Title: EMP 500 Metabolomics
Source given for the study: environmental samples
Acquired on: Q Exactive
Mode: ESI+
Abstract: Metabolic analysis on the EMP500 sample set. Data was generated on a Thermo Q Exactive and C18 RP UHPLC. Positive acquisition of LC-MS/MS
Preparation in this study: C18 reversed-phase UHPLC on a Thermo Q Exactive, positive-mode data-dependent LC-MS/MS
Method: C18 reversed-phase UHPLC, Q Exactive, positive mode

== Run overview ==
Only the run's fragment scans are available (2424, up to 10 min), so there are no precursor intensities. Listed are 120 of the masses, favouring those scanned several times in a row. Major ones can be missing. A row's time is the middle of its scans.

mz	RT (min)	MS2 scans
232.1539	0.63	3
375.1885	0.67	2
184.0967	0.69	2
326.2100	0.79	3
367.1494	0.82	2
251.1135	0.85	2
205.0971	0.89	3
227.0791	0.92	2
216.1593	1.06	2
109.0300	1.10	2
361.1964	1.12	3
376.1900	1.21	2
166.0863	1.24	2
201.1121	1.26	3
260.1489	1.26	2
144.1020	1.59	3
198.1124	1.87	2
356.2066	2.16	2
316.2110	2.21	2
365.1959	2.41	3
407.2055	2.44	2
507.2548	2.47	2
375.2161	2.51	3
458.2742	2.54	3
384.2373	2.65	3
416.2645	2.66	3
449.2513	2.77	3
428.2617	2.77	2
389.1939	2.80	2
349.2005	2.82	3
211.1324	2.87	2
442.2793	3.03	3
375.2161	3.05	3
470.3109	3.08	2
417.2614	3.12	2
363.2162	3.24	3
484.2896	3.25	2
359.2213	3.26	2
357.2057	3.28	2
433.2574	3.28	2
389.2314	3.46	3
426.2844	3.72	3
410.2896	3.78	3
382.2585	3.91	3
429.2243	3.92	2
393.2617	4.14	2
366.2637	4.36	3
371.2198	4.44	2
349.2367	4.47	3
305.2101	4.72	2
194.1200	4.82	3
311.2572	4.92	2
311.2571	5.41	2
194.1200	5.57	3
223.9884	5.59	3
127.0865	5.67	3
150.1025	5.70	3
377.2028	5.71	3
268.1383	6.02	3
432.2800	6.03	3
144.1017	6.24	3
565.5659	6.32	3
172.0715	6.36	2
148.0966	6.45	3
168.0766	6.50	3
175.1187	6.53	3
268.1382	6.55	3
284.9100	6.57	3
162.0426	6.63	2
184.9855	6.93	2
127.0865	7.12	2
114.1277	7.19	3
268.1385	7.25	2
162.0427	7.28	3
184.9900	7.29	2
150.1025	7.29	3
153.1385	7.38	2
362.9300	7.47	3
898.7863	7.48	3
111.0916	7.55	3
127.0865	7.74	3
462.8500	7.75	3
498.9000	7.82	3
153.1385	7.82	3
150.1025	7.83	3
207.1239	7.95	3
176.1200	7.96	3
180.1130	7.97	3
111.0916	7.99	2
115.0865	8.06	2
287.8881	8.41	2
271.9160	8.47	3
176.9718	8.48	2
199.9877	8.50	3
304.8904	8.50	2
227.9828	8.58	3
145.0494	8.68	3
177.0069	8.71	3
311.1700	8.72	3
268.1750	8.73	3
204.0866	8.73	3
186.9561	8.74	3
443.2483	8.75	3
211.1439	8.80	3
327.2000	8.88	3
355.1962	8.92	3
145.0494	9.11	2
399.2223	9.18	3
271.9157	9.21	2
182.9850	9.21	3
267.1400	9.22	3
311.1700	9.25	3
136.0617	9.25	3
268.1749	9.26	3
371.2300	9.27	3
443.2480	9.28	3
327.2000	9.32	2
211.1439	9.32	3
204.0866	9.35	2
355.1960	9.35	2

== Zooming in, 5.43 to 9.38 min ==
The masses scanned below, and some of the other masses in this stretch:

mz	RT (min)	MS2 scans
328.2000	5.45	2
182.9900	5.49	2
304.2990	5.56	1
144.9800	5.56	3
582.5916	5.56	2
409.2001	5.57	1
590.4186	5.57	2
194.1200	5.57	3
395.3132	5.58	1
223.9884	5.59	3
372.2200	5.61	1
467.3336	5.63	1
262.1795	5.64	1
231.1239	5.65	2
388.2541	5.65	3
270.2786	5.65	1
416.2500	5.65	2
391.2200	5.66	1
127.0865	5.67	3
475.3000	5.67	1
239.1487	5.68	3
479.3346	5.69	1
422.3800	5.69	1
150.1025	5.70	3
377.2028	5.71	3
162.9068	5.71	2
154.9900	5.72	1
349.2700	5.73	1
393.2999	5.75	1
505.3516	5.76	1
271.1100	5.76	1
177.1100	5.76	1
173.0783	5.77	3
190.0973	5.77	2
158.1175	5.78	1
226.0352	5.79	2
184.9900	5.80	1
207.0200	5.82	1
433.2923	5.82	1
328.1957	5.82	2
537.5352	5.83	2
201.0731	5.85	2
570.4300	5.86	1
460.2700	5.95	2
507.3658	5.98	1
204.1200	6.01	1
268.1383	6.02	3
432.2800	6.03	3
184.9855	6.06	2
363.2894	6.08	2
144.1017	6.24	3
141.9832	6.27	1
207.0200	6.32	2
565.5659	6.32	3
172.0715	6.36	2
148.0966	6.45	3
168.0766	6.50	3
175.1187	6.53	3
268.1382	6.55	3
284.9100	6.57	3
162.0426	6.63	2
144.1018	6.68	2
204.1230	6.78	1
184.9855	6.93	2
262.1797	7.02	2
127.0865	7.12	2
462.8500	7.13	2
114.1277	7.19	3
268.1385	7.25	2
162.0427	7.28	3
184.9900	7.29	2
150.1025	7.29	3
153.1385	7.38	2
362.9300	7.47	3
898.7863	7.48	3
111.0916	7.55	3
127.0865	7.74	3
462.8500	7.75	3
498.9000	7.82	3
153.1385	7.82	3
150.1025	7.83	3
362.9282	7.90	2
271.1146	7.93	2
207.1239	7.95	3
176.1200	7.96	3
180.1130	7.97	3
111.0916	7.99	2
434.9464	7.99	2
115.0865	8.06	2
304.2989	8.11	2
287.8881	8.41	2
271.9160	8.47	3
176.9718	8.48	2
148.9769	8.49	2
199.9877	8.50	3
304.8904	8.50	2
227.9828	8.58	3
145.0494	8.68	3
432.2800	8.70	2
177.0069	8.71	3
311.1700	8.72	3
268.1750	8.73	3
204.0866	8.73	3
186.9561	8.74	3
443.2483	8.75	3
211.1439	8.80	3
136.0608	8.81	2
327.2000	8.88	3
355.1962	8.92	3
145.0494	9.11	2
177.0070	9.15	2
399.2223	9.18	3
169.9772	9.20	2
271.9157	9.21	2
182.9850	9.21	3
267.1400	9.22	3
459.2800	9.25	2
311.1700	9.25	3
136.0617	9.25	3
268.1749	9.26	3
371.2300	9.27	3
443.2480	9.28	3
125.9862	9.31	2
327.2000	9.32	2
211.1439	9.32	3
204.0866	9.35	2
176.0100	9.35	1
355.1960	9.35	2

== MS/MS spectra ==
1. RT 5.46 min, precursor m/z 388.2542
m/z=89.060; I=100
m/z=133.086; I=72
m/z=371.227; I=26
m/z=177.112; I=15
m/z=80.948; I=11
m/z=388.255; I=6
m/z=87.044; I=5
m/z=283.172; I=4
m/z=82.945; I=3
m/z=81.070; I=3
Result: [M+NH4]+ of C16H34O9, probably Octaethylene glycol, OCCOCCOCCOCCOCCOCCOCCOCCO. (p = 0.89). Class: Organooxygen compounds.
Candidates for C16H34O9 [M+NH4]+, with the chance of each: 0.89 Octaethylene glycol, OCCOCCOCCOCCOCCOCCOCCOCCO; 0.11 none of these
Assigned peaks: m/z 87.044 C4H7O2+; m/z 89.060 C4H9O2+ (*CCOCCO); m/z 133.086 C6H13O3+ (*CCOCCOCCO); m/z 177.112 C8H17O4+ (*CCOCCOCCOCCO); m/z 371.227 C16H35O9+; m/z 388.255 C16H38NO9+ precursor

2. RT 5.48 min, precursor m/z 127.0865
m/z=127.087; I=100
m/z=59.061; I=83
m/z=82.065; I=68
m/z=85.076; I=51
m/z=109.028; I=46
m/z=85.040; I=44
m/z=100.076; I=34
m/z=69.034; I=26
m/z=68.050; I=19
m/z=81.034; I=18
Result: Composition C6H11N2O+; not identified further. (p = 1.00).
Assigned peaks: m/z 59.061 C2H7N2+; m/z 68.050 C4H6N+; m/z 69.034 C4H5O+; m/z 81.034 C5H5O+; m/z 82.065 C5H8N+; m/z 85.040 C3H5N2O+; m/z 85.076 C4H9N2+; m/z 100.076 C5H10NO+; m/z 127.087 C6H11N2O+ precursor

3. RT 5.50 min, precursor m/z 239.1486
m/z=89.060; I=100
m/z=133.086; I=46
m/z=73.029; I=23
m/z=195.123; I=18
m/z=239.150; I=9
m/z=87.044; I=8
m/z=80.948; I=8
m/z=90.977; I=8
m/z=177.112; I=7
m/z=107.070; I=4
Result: Composition C10H23O6+; not identified further. May be an in-source fragment. (p = 1.00).
Assigned peaks: m/z 73.029 C3H5O2+; m/z 87.044 C4H7O2+; m/z 89.060 C4H9O2+; m/z 107.070 C4H11O3+; m/z 133.086 C6H13O3+; m/z 177.112 C8H17O4+; m/z 195.123 C8H19O5+; m/z 239.150 C10H23O6+ precursor

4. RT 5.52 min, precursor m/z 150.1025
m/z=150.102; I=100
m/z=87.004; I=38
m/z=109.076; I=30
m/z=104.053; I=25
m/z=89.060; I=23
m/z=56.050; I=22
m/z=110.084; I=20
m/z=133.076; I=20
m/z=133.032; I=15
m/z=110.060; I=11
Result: Composition C8H12N3+; not identified further.

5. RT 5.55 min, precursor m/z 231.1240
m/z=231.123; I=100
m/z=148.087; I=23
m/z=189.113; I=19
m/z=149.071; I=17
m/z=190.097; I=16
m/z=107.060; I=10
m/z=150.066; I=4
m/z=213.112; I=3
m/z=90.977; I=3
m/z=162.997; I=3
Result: Composition C12H15N4O+; not identified further. (p = 0.99).
Assigned peaks: m/z 107.060 C6H7N2+; m/z 148.087 C8H10N3+; m/z 149.071 C8H9N2O+; m/z 150.066 C7H8N3O+; m/z 189.113 C10H13N4+; m/z 190.097 C10H12N3O+; m/z 231.123 C12H15N4O+ precursor

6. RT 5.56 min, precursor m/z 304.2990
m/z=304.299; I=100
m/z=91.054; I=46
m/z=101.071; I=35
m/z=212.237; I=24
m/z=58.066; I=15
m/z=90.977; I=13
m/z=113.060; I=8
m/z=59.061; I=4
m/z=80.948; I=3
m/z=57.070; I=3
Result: Likely Benzododecinium, CCCCCCCCCCCC[N+](C)(C)Cc1ccccc1 or a close isomer (C21H38N, [M]+). (p = 0.73).
Assigned peaks: m/z 57.070 C4H9+; m/z 58.066 C3H8N+; m/z 91.054 C7H7+; m/z 212.237 C14H30N+; m/z 304.299 C21H38N+ precursor

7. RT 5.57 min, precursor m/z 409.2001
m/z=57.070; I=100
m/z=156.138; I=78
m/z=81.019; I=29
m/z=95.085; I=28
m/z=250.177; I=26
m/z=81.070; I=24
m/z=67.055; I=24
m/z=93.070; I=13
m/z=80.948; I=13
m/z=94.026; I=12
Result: Tentatively S-(dibutylcarbamoyldisulfanyl) N,N-dibutylcarbamothioate, CCCCN(CCCC)C(=O)SSSC(=O)N(CCCC)CCCC (C18H36N2O2S3, [M+H]+). This scan alone may not settle the call. (p = 0.60).
Candidates for C18H36N2O2S3 [M+H]+, with the chance of each: 0.60 S-(dibutylcarbamoyldisulfanyl) N,N-dibutylcarbamothioate, CCCCN(CCCC)C(=O)SSSC(=O)N(CCCC)CCCC; 0.40 none of these
Assigned peaks: m/z 57.070 C4H9+; m/z 67.055 C5H7+; m/z 81.070 C6H9+; m/z 93.070 C7H9+; m/z 95.085 C7H11+; m/z 156.138 C9H18NO+

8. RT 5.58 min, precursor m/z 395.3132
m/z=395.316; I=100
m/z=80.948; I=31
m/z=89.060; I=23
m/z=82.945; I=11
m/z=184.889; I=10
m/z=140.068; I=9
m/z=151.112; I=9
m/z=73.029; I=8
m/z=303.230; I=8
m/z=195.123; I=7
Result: Fragments with one fitting formula: 151.112 C10H15O+, 89.060 C4H9O2+, 73.029 C3H5O2+.

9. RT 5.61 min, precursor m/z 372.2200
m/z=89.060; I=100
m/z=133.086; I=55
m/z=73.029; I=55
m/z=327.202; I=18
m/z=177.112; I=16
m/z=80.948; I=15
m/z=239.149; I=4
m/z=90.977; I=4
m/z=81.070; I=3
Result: Likely formula C15H30O9 ([M+NH4]+, ion C15H34NO9+). (p = 0.98).
Candidates for C15H30O9 [M+NH4]+, with the chance of each: 0.22 O=COCCOCCOCCOCCOCCOCCOCCO (in silico); 0.05 O=C(O)CCOCCOCCOCCOCCOCCOCCO; 0.73 none of these
Assigned peaks: m/z 73.029 C3H5O2+; m/z 89.060 C4H9O2+; m/z 133.086 C6H13O3+; m/z 177.112 C8H17O4+; m/z 327.202 C14H31O8+

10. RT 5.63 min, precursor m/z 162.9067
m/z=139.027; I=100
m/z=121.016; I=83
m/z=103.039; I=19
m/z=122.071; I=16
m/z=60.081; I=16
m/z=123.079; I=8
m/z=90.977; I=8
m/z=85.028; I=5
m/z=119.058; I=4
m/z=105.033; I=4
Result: No annotation.

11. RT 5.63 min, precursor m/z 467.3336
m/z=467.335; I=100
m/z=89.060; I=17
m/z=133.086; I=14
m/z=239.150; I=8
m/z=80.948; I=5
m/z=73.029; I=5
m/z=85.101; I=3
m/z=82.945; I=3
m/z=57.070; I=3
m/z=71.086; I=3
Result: Ion formula probably C25H48NaO6+. Another ion of the same compound would help confirm this. (p = 0.56).
Assigned peaks: m/z 57.070 C4H9+; m/z 71.086 C5H11+; m/z 73.029 C3H5O2+; m/z 85.101 C6H13+; m/z 239.150 C10H23O6+; m/z 467.335 C25H48NaO6+ precursor

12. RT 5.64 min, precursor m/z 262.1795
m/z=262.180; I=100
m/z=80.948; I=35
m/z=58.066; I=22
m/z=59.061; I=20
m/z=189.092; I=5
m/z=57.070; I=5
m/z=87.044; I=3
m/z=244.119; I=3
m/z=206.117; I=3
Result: Ion formula probably C16H24NO2+. This scan alone may not settle the call.

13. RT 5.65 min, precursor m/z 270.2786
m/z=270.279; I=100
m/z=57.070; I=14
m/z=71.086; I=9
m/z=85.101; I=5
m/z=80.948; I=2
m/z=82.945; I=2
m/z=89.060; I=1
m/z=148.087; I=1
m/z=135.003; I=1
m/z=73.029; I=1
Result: Composition C17H36NO+; not identified further. (p = 0.99).
Assigned peaks: m/z 57.070 C4H9+; m/z 71.086 C5H11+; m/z 85.101 C6H13+; m/z 270.279 C17H36NO+ precursor

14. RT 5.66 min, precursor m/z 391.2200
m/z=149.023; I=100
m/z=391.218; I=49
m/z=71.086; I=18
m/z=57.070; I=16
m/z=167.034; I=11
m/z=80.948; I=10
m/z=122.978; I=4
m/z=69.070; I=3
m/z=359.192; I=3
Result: Fragments with one fitting formula: 71.086 C5H11+, 57.070 C4H9+. Formula candidates: C19H32N2NaO5+, score 0.08. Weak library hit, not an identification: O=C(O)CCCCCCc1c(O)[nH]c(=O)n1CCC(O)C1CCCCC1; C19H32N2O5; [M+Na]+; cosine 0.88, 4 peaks.

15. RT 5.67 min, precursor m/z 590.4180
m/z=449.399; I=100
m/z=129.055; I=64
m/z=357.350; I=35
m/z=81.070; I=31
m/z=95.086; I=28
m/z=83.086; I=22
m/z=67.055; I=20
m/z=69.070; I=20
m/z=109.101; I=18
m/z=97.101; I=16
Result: Ion formula probably C31H61NO7P+. (p = 0.90). Class: Glycerophospholipids.
Assigned peaks: m/z 67.055 C5H7+; m/z 69.070 C5H9+; m/z 81.070 C6H9+; m/z 83.086 C6H11+; m/z 95.086 C7H11+; m/z 97.101 C7H13+; m/z 109.101 C8H13+; m/z 129.055 C6H9O3+; m/z 357.350 C26H45+; m/z 449.399 C29H53O3+

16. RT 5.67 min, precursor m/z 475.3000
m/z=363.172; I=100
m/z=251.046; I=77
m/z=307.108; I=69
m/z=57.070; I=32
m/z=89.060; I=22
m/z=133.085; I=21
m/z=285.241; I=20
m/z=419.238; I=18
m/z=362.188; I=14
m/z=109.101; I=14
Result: Likely formula C28H43O4P ([M+H]+, ion C28H44O4P+). (p = 0.83).
Assigned peaks: m/z 57.070 C4H9+; m/z 109.101 C8H13+; m/z 251.046 C12H12O4P+; m/z 307.108 C16H20O4P+; m/z 363.172 C20H28O4P+

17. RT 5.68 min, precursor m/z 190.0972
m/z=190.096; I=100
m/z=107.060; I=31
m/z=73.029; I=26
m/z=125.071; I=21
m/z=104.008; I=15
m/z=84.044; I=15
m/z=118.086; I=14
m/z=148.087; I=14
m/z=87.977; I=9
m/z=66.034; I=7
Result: Precursor loses C2H2O to 148.087. Fragments with one fitting formula: 148.087 C8H10N3+, 107.060 C6H7N2+, 84.044 C4H6NO+, 66.034 C4H4N+.

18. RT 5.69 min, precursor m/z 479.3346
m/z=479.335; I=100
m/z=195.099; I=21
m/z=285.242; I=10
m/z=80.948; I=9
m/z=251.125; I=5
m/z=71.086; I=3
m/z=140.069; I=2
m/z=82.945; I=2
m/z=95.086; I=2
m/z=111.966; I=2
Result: Likely formula C26H48O6 ([M+Na]+, ion C26H48NaO6+). (p = 0.96).
Assigned peaks: m/z 71.086 C5H11+; m/z 95.086 C7H11+; m/z 195.099 C9H16NaO3+; m/z 251.125 C12H20NaO4+; m/z 285.242 C17H33O3+; m/z 479.335 C26H48NaO6+ precursor

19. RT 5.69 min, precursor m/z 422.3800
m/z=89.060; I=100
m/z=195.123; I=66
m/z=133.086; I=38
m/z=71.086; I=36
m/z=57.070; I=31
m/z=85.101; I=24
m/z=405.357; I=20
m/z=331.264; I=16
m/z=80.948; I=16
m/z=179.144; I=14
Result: Fragments with one fitting formula: 133.086 C6H13O3+, 89.060 C4H9O2+, 85.101 C6H13+, 71.086 C5H11+, 57.070 C4H9+.

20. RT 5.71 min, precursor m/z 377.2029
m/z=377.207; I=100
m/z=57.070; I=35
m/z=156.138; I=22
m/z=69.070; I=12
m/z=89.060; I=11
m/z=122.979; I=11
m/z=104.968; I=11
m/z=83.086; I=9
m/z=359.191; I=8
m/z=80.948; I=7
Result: Precursor loses H2O to 359.191. Fragments with one fitting formula: 156.138 C9H18NO+, 89.060 C4H9O2+, 83.086 C6H11+, 69.070 C5H9+, 57.070 C4H9+. Formula candidates: C15H29N4O7+, score 0.25.

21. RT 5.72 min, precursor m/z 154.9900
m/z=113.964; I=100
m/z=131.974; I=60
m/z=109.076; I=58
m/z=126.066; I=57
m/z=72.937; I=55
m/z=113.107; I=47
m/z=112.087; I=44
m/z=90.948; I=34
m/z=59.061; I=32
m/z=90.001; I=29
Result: Probably not a sample metabolite as such: iron adduct ion, FeC4H7N2O+. (p = 0.93)

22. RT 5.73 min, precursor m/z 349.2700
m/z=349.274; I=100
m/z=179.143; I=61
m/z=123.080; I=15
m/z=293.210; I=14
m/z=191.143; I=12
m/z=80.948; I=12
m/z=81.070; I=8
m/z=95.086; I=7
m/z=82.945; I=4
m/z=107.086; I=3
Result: Fragments with one fitting formula: 107.086 C8H11+, 95.086 C7H11+, 81.070 C6H9+.

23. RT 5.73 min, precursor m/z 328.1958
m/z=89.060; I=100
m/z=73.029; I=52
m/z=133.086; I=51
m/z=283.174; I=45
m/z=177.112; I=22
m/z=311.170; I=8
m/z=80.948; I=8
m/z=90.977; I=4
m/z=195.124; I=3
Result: [M+NH4]+ of C13H26O8, probably O=COCCOCCOCCOCCOCCOCCO. (p = 0.75).
Candidates for C13H26O8 [M+NH4]+, with the chance of each: 0.75 O=COCCOCCOCCOCCOCCOCCO; 0.25 none of these
Assigned peaks: m/z 73.029 C3H5O2+; m/z 89.060 C4H9O2+ (*CCOCCO); m/z 133.086 C6H13O3+ (*CCOCCOCCO); m/z 177.112 C8H17O4+ (*CCOCCOCCOCCO); m/z 283.174 C12H27O7+; m/z 311.170 C13H27O8+

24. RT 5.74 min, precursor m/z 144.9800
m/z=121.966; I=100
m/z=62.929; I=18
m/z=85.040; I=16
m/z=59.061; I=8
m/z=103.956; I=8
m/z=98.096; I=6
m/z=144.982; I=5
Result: Reads as inorganic or metal-containing ion. This scan alone may not settle the call. (p = 0.78)

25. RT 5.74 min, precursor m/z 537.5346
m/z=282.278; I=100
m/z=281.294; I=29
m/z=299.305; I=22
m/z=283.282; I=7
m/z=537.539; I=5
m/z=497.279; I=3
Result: Tentatively N-[2-(hexadecanoylamino)ethyl]hexadecanamide, CCCCCCCCCCCCCCCC(=O)NCCNC(=O)CCCCCCCCCCCCCCC or a related isomer (C34H68N2O2, [M+H]+). (p = 0.68). Class: Fatty Acyls.
Assigned peaks: m/z 281.294 C18H37N2+; m/z 282.278 C18H36NO+; m/z 299.305 C18H39N2O+; m/z 537.539 C34H69N2O2+ precursor

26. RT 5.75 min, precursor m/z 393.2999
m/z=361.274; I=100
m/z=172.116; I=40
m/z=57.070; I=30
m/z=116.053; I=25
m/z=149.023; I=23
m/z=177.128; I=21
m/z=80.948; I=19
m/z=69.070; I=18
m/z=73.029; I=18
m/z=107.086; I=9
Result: Composition C24H41O4+; not identified further. This scan alone may not settle the call. (p = 0.93).
Assigned peaks: m/z 57.070 C4H9+; m/z 69.070 C5H9+; m/z 73.029 C3H5O2+; m/z 107.086 C8H11+; m/z 149.023 C8H5O3+; m/z 177.128 C12H17O+; m/z 361.274 C23H37O3+

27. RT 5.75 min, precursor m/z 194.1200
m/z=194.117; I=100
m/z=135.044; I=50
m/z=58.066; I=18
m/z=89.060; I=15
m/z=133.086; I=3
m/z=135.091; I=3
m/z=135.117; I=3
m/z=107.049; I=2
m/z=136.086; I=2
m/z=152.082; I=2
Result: Likely formula C11H15NO2 ([M+H]+, ion C11H16NO2+). (p = 0.89).
Assigned peaks: m/z 58.066 C3H8N+; m/z 107.049 C7H7O+; m/z 135.044 C8H7O2+; m/z 135.117 C10H15+; m/z 194.117 C11H16NO2+ precursor

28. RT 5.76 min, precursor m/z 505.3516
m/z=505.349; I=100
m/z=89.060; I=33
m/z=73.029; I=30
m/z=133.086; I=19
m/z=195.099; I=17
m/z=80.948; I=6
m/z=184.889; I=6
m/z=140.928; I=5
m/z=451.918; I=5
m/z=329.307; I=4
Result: Ion formula probably C30H49O6+. (p = 0.55).
Assigned peaks: m/z 73.029 C3H5O2+; m/z 505.349 C30H49O6+ precursor

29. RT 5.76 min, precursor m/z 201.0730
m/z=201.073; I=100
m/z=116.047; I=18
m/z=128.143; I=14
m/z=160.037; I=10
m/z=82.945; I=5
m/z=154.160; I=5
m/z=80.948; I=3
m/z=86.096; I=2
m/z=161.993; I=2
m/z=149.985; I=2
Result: Reads as inorganic or metal-containing ion. This scan alone may not settle the call. (p = 0.78)

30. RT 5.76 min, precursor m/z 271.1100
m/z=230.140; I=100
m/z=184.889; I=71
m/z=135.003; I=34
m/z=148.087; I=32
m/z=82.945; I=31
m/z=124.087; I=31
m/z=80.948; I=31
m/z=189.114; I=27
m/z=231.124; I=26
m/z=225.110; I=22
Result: No confident match or formula.

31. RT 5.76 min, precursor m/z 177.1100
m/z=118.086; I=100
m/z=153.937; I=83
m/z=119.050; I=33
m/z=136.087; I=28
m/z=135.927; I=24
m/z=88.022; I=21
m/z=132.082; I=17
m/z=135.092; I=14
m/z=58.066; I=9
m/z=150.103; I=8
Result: Fragments with one fitting formula: 118.086 C5H12NO2+, 58.066 C3H8N+.

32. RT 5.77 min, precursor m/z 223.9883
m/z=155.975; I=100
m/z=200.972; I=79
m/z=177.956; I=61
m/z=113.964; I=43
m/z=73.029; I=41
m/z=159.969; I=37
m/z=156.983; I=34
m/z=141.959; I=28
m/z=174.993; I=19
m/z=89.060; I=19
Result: Reads as inorganic or metal-containing ion. (p = 0.80)

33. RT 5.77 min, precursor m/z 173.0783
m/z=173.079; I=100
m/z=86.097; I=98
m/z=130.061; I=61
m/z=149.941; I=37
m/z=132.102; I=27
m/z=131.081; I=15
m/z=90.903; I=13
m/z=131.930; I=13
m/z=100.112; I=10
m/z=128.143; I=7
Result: Fragments with one fitting formula: 131.081 C5H11N2O2+.

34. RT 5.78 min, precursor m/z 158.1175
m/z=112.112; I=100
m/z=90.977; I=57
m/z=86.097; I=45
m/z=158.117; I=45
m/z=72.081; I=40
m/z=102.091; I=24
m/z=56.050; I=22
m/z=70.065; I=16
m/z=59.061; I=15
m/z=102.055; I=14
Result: Likely formula C8H15NO2 ([M+H]+, ion C8H16NO2+). (p = 0.87).
Assigned peaks: m/z 56.050 C3H6N+; m/z 70.065 C4H8N+; m/z 72.081 C4H10N+; m/z 86.097 C5H12N+; m/z 102.055 C4H8NO2+; m/z 102.091 C5H12NO+; m/z 112.112 C7H14N+; m/z 158.117 C8H16NO2+ precursor

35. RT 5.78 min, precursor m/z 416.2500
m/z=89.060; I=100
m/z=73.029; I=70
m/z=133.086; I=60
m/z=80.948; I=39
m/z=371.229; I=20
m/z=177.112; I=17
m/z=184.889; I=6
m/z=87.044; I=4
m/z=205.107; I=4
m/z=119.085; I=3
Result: Likely formula C17H34O10 ([M+NH4]+, ion C17H38NO10+). (p = 0.88).
Candidates for C17H34O10 [M+NH4]+, with the chance of each: 0.21 O=COCCOCCOCCOCCOCCOCCOCCOCCO (in silico); 0.79 none of these
Assigned peaks: m/z 73.029 C3H5O2+; m/z 87.044 C4H7O2+; m/z 89.060 C4H9O2+; m/z 133.086 C6H13O3+; m/z 177.112 C8H17O4+; m/z 205.107 C9H17O5+; m/z 371.229 C16H35O9+

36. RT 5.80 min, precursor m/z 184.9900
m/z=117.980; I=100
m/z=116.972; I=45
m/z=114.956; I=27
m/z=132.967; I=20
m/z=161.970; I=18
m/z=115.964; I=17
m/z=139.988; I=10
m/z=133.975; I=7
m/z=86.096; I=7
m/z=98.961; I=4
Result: Reads as inorganic or metal-containing ion. (p = 0.80)

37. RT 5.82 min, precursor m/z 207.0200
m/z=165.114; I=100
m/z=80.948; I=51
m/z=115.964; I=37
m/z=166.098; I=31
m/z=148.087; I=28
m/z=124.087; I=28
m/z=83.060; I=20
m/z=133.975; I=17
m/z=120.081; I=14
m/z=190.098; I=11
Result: No annotation.

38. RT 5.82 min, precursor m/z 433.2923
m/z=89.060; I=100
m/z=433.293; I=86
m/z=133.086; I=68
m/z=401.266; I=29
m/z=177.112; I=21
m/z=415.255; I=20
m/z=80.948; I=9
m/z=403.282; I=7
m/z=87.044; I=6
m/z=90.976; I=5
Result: Ion formula probably C24H42NaO5+. (p = 0.57).
Assigned peaks: m/z 87.044 C4H7O2+; m/z 401.266 C23H38NaO4+; m/z 403.282 C23H40NaO4+; m/z 433.293 C24H42NaO5+ precursor

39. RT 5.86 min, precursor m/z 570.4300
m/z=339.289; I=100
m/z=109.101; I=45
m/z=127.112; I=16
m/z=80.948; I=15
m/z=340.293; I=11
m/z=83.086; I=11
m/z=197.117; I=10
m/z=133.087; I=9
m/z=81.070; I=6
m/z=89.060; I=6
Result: Fragments with one fitting formula: 133.087 C6H13O3+, 109.101 C8H13+, 89.060 C4H9O2+, 83.086 C6H11+, 81.070 C6H9+.

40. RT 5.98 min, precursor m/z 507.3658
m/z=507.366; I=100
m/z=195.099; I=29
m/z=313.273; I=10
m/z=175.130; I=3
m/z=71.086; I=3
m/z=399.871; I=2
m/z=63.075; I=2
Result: Ion formula probably C28H52NaO6+.
Assigned peaks: m/z 71.086 C5H11+; m/z 195.099 C9H16NaO3+; m/z 313.273 C19H37O3+; m/z 507.366 C28H52NaO6+ precursor

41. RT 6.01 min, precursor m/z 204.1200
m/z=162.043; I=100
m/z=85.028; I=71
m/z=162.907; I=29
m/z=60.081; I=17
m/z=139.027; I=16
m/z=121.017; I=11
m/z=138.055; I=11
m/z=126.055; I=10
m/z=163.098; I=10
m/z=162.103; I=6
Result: Fragments with one fitting formula: 60.081 C3H10N+.

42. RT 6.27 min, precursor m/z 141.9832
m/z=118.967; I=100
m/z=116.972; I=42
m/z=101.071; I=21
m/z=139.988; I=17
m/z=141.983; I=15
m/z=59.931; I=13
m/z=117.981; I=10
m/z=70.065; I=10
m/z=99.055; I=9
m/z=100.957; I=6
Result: Reads as inorganic or metal-containing ion. (p = 0.80)

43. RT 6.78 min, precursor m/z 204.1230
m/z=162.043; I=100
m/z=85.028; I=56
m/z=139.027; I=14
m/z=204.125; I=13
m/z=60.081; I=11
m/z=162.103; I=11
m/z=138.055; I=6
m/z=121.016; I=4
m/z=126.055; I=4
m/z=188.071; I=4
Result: Composition C9H18NO4+; not identified further. Much of the strong signal is not assigned to this ion.

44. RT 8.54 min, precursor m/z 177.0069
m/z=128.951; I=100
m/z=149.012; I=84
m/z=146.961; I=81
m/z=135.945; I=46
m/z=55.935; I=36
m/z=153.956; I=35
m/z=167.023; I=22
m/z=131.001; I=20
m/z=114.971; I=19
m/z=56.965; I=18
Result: Probably not a sample metabolite as such: iron adduct ion, FeC2H9N4O2+. (p = 0.91)

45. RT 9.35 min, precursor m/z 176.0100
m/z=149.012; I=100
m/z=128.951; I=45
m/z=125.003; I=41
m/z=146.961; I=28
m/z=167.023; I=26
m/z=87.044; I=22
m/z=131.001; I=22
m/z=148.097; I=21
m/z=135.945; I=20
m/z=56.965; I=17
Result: Fragments with one fitting formula: 87.044 C4H7O2+.

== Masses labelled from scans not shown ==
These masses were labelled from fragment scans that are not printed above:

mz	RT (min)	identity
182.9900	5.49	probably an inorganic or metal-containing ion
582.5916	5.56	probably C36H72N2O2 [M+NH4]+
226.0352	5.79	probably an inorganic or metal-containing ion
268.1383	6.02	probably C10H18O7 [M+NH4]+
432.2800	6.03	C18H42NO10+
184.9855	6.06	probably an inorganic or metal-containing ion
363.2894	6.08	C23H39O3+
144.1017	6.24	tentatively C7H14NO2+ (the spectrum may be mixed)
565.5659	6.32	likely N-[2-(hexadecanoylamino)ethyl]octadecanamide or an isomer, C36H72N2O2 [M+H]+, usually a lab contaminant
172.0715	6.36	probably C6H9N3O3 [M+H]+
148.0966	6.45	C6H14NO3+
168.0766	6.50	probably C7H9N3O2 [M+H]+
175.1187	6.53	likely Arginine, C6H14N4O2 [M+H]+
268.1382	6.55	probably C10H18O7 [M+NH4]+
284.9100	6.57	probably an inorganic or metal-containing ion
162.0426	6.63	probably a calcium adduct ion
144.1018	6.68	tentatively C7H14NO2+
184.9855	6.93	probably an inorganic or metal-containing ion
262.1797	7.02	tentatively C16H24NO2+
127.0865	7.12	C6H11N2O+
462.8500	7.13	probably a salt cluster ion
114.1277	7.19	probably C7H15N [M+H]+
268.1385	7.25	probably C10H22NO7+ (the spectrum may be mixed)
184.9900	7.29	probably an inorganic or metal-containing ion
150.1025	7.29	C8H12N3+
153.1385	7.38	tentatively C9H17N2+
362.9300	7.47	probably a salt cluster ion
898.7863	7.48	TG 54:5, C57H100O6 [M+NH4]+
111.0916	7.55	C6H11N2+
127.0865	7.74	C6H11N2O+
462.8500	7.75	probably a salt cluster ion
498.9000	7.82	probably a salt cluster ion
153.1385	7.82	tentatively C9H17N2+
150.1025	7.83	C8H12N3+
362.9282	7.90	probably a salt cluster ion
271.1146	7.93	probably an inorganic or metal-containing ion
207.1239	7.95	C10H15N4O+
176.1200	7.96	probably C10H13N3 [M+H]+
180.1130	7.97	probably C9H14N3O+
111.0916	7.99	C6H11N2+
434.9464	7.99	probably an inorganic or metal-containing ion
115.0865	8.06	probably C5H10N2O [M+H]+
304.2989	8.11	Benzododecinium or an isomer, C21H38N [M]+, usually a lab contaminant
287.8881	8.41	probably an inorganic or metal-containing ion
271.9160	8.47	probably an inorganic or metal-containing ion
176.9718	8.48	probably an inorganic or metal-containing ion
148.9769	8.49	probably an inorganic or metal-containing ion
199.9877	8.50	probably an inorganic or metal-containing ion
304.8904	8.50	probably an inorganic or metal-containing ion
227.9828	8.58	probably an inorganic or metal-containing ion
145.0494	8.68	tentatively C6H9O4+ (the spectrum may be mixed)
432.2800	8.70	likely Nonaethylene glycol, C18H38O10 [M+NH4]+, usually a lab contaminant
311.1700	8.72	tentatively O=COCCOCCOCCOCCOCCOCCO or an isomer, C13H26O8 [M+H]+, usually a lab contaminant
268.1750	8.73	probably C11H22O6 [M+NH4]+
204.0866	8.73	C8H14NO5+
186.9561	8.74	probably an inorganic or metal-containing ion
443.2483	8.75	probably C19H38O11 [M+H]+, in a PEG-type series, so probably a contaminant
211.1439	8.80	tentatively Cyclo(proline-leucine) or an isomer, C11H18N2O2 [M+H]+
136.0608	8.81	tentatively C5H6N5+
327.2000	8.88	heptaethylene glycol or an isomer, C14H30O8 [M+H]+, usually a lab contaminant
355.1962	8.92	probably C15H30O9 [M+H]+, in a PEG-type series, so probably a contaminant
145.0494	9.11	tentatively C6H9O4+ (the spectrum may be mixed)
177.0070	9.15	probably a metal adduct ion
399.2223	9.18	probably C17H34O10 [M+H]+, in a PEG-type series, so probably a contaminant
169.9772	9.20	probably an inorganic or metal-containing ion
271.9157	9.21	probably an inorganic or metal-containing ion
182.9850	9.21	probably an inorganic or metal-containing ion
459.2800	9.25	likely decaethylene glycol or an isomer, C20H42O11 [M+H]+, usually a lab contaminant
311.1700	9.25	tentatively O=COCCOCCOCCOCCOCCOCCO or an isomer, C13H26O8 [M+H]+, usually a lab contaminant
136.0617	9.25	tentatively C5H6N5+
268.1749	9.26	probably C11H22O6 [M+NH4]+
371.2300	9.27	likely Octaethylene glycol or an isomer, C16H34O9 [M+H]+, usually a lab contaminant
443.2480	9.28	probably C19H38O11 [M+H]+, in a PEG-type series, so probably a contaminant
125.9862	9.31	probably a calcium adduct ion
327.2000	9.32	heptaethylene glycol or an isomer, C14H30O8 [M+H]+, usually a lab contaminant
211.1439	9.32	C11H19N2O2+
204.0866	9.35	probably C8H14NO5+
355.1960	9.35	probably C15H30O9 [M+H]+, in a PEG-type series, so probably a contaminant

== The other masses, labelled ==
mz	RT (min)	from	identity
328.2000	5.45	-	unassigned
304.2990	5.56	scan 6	likely Benzododecinium or an isomer, C21H38N [M]+, usually a lab contaminant
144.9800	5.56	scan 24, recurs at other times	probably an inorganic or metal-containing ion (perhaps background, or a peak's tail)
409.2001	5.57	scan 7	tentatively S-(dibutylcarbamoyldisulfanyl) N,N-dibutylcarbamothioate, C18H36N2O2S3 [M+H]+, usually a lab contaminant
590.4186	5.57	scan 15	tentatively C31H61NO7P+
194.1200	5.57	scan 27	probably C11H15NO2 [M+H]+
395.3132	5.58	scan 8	unassigned
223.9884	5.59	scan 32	probably an inorganic or metal-containing ion
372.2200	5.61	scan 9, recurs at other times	probably C15H30O9 [M+NH4]+ (perhaps background, or a peak's tail)
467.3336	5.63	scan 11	tentatively C25H48NaO6+
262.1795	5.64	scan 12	tentatively C16H24NO2+
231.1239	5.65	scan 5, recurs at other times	C12H15N4O+ (perhaps background, or a peak's tail)
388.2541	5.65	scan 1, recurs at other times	likely Octaethylene glycol, C16H34O9 [M+NH4]+, usually a lab contaminant (perhaps background, or a peak's tail)
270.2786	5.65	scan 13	C17H36NO+
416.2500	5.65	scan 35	probably C17H34O10 [M+NH4]+
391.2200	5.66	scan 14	unassigned
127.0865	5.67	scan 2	C6H11N2O+
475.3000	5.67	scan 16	probably C28H43O4P [M+H]+
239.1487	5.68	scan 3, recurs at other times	C10H23O6+ (perhaps background, or a peak's tail)
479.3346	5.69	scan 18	probably C26H48O6 [M+Na]+
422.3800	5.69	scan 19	unassigned
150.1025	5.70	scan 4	probably C8H12N3+
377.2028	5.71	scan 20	unassigned
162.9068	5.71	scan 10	unassigned
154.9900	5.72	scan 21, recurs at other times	probably an iron adduct ion (perhaps background, or a peak's tail)
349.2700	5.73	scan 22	unassigned
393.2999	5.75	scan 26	probably C24H41O4+
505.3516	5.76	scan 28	tentatively C30H49O6+
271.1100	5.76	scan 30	unassigned
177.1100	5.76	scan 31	unassigned
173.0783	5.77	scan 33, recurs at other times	unassigned (perhaps background, or a peak's tail)
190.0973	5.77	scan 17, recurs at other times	unassigned (perhaps background, or a peak's tail)
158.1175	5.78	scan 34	probably C8H15NO2 [M+H]+
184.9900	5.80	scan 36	probably an inorganic or metal-containing ion
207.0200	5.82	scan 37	unassigned
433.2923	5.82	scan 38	tentatively C24H42NaO5+
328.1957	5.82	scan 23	likely O=COCCOCCOCCOCCOCCOCCO, C13H26O8 [M+NH4]+, usually a lab contaminant
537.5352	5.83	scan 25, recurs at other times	tentatively N-[2-(hexadecanoylamino)ethyl]hexadecanamide or an isomer, C34H68N2O2 [M+H]+, usually a lab contaminant (perhaps background, or a peak's tail)
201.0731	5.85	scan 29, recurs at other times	probably an inorganic or metal-containing ion (perhaps background, or a peak's tail)
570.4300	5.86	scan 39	unassigned
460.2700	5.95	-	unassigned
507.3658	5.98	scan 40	tentatively C28H52NaO6+
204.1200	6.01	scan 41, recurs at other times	unassigned (perhaps background, or a peak's tail)
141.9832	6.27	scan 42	probably an inorganic or metal-containing ion
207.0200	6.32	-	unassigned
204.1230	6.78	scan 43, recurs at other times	probably C9H18NO4+ (the spectrum may be mixed) (perhaps background, or a peak's tail)
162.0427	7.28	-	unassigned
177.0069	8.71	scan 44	probably an iron adduct ion
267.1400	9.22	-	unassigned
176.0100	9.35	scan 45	unassigned